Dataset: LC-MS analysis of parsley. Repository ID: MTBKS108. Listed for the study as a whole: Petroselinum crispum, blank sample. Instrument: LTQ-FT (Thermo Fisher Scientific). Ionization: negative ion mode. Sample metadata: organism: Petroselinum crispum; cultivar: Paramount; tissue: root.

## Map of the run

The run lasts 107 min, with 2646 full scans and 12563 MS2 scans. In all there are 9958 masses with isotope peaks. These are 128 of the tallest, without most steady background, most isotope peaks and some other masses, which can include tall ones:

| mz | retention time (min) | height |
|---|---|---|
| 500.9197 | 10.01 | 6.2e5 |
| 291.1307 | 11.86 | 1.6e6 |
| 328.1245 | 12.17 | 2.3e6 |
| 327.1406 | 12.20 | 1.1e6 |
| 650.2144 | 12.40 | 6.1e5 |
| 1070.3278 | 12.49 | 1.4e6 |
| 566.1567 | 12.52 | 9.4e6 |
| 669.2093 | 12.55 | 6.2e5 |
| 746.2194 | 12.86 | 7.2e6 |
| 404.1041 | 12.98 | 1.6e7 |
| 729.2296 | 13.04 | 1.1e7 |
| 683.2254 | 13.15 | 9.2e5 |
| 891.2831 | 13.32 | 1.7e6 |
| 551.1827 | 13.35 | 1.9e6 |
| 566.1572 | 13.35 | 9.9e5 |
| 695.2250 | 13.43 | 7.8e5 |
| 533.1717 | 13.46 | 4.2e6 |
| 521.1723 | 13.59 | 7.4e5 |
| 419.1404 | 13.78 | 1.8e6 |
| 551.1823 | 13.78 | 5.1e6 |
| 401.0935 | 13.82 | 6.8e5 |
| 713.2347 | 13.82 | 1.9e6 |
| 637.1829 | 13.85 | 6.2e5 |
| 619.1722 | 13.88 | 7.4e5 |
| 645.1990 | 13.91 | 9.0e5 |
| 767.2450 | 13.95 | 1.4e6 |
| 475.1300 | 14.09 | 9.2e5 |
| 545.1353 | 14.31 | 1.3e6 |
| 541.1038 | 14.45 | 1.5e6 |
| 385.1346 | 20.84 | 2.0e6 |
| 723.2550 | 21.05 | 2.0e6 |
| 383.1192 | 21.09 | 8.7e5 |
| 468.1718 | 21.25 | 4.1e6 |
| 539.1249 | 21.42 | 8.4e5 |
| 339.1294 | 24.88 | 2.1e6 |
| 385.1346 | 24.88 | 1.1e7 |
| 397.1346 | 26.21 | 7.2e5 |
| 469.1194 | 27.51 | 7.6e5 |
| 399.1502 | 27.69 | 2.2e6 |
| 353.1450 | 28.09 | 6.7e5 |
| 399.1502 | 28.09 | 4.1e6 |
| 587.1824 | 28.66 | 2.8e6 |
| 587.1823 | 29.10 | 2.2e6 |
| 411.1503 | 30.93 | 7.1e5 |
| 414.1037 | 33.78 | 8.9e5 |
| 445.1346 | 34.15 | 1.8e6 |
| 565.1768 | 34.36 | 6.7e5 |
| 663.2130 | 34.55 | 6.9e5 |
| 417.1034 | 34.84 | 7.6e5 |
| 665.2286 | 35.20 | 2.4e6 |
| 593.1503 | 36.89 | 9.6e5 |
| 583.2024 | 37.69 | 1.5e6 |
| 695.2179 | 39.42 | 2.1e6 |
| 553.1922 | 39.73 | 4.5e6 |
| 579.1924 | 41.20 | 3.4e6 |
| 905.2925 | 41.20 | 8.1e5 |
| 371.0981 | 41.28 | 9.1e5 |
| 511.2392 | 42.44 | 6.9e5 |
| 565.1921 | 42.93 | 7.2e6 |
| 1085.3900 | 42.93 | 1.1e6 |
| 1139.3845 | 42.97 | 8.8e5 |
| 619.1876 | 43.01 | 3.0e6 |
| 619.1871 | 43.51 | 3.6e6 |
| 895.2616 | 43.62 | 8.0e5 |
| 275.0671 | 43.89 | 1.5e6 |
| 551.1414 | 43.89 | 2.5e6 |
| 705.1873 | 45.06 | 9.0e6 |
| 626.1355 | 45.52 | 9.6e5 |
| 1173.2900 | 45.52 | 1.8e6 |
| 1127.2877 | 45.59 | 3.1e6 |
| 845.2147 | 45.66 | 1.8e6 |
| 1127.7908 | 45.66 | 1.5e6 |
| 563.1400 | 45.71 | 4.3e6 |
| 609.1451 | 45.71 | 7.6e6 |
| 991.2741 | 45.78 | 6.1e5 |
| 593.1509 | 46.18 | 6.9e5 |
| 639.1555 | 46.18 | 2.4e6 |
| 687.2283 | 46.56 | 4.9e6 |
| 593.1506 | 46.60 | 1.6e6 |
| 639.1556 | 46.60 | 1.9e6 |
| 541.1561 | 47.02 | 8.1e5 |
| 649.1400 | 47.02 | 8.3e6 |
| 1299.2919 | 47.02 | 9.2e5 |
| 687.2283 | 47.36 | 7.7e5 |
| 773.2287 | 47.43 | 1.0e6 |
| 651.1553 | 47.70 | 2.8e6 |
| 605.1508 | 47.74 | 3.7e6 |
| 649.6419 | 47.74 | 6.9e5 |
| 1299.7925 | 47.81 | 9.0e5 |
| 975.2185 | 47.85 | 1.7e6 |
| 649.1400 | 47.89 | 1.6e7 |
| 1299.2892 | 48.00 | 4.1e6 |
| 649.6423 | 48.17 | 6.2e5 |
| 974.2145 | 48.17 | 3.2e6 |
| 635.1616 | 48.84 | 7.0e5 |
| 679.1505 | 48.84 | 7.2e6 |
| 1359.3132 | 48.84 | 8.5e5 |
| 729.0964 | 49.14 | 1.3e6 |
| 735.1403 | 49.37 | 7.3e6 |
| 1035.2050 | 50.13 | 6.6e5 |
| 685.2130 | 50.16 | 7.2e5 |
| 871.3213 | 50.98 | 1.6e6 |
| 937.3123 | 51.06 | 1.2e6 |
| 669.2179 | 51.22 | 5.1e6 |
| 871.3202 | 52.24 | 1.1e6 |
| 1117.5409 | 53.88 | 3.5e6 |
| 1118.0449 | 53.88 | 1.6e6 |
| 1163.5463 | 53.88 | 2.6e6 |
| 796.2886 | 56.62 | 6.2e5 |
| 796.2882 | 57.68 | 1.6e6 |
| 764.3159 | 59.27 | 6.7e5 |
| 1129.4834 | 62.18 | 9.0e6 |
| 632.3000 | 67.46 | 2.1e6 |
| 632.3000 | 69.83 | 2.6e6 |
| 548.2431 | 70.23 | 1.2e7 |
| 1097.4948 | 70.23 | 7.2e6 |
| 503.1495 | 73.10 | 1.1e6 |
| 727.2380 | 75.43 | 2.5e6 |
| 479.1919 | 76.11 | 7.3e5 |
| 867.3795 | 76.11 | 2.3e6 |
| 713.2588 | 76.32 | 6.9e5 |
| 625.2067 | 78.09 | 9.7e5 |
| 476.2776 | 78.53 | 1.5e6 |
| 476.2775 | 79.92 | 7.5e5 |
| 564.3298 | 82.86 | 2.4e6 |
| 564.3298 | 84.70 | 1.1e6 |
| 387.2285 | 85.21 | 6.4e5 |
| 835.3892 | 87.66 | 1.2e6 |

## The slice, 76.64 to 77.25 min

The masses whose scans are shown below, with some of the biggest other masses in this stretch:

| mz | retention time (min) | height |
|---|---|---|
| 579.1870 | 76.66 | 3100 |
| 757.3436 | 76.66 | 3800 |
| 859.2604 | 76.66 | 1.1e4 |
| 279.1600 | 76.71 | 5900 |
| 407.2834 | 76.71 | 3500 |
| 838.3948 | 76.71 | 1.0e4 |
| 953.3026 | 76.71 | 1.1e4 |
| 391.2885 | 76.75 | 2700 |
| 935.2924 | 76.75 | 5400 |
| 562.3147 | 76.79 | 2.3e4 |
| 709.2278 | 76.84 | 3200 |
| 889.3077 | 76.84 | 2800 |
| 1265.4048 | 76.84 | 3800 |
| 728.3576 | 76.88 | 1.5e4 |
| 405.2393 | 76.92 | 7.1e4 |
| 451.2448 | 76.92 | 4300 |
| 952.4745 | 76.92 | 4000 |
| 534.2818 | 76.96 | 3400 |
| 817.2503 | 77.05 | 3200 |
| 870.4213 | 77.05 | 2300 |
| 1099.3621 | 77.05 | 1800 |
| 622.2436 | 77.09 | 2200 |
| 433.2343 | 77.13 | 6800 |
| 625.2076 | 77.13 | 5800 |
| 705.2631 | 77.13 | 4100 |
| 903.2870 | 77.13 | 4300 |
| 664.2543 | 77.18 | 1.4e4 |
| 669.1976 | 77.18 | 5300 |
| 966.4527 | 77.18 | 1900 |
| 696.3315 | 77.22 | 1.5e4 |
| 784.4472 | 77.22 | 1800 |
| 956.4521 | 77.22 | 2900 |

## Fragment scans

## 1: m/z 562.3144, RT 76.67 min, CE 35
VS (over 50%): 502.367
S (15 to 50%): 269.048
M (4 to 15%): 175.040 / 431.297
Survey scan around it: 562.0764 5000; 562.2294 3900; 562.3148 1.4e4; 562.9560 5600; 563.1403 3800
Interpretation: Ion formula probably C27H49NO9P-. Some main peaks are unassigned, so the spectrum may be mixed. The spectrum may be mixed.

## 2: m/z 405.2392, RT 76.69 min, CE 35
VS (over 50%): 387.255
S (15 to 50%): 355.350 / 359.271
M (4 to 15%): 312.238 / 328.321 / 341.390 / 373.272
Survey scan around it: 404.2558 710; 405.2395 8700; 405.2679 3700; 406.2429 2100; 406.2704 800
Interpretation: Composition C22H33N2O5-; not identified further. A better scan would help confirm this. Some main peaks are unassigned, so the spectrum may be mixed.

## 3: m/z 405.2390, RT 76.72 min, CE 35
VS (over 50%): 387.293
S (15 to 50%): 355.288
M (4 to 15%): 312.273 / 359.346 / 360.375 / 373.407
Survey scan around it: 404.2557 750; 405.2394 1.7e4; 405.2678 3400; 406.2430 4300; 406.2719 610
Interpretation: Composition C22H33N2O5-; not identified further. A better scan would help confirm this. Some main peaks are unassigned, so the spectrum may be mixed.

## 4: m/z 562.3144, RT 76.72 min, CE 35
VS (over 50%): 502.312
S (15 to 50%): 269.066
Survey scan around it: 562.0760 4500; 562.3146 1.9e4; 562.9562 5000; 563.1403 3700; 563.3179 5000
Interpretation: Ion formula probably C27H49NO9P-. A better scan would help confirm this.

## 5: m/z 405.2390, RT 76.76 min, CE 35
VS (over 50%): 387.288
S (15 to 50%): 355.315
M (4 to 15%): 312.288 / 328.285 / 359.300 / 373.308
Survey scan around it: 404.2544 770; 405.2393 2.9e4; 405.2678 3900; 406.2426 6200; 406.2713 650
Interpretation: Composition C22H33N2O5-; not identified further. A better scan would help confirm this. Some main peaks are unassigned, so the spectrum may be mixed.

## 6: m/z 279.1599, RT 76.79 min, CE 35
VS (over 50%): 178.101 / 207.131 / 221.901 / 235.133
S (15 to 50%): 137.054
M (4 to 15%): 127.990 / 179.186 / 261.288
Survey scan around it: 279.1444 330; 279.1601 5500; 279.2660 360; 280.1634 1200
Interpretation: Composition C16H23O4-; not identified further.
Peak assignments: 178.101 C11H14O2-•; 235.133 C14H19O3- (C2H4O lost)

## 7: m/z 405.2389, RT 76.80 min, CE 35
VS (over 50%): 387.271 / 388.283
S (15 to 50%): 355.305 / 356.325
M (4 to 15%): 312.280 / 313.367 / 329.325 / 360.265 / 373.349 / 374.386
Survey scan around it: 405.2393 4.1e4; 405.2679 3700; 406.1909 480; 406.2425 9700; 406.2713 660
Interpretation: Composition C22H33N2O5-; not identified further. A better scan would help confirm this. Some main peaks are unassigned, so the spectrum may be mixed.

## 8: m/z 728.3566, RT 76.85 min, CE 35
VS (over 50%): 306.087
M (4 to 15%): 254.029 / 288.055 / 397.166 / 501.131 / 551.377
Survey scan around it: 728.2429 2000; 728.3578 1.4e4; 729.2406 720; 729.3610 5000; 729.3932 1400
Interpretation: Level 4: C39H48FN7O6 | [M-H]-.
Peak assignments: 501.131 C25H18FN6O5-; 551.377 C36H47N4O-

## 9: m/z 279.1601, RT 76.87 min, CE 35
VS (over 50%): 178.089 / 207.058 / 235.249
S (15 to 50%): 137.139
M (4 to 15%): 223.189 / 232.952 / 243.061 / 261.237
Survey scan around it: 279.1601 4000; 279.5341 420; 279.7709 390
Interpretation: Ion formula probably C16H23O4-. Some main peaks are unassigned, so the spectrum may be mixed.

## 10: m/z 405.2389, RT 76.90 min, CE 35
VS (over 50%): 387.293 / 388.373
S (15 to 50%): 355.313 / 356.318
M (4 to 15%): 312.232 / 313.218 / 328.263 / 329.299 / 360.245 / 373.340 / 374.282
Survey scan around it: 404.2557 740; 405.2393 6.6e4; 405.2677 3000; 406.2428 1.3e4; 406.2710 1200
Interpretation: Composition C22H33N2O5-; not identified further. A better scan would help confirm this. Some main peaks are unassigned, so the spectrum may be mixed.

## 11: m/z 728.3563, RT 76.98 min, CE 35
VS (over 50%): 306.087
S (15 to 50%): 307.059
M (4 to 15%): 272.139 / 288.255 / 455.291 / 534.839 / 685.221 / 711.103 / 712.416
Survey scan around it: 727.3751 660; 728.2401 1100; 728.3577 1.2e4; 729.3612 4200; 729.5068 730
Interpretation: Candidate ion formulas, none certain: C39H55NO10P- 0.47. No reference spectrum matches.

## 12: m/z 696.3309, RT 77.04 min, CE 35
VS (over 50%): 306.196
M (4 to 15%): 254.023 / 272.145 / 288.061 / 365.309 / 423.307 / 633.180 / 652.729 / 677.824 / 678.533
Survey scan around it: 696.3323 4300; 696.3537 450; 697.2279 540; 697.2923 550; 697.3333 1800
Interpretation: No confident formula. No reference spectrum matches.

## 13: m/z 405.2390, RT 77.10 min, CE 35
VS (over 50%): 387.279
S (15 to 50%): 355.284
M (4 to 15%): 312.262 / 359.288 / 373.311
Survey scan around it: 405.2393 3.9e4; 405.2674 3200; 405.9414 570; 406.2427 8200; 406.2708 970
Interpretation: Composition C22H33N2O5-; not identified further. A better scan would help confirm this. Some main peaks are unassigned, so the spectrum may be mixed.

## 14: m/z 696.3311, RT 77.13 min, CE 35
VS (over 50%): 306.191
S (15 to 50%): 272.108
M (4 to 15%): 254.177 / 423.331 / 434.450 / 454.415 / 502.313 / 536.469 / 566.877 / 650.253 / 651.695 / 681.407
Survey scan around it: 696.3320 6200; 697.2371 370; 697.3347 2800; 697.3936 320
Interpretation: Candidate ion formulas, none certain: C38H51NO9P- 0.23; C27H54NO19- 0.12. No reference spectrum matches.

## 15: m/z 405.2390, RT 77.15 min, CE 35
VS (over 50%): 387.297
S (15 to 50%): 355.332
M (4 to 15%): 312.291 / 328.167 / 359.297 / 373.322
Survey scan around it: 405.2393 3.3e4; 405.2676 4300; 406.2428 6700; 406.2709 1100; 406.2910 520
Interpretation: Composition C22H33N2O5-; not identified further. A better scan would help confirm this. Some main peaks are unassigned, so the spectrum may be mixed.

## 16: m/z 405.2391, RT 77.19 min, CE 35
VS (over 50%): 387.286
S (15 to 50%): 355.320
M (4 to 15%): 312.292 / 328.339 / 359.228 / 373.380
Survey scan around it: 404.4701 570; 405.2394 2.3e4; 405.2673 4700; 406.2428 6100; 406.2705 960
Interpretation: Composition C22H33N2O5-; not identified further. A better scan would help confirm this. Some main peaks are unassigned, so the spectrum may be mixed.

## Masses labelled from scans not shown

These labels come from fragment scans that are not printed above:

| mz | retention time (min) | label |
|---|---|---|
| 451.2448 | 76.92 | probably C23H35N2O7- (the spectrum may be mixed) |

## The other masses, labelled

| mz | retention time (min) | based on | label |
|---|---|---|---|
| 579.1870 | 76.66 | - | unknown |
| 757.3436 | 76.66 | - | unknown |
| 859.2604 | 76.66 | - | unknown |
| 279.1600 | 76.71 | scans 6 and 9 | C16H23O4- |
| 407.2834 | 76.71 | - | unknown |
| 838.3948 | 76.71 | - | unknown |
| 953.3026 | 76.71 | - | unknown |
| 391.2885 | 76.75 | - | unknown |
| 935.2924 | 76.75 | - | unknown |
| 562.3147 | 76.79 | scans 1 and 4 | tentatively C27H49NO9P- (the spectrum may be mixed) |
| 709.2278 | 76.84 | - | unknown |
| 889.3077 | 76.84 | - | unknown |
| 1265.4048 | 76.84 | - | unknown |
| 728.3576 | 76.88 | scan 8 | probably C39H48FN7O6 [M-H]- |
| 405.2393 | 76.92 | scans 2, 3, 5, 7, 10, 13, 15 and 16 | probably C22H33N2O5- (the spectrum may be mixed) |
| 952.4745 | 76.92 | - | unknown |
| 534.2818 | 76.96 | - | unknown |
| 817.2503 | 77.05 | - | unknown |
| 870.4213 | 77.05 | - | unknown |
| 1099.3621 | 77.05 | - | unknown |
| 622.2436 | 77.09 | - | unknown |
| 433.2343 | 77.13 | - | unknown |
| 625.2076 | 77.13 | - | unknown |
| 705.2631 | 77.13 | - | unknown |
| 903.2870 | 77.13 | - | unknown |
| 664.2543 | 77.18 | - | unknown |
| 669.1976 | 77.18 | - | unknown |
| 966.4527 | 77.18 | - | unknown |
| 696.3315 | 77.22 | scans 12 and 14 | unknown |
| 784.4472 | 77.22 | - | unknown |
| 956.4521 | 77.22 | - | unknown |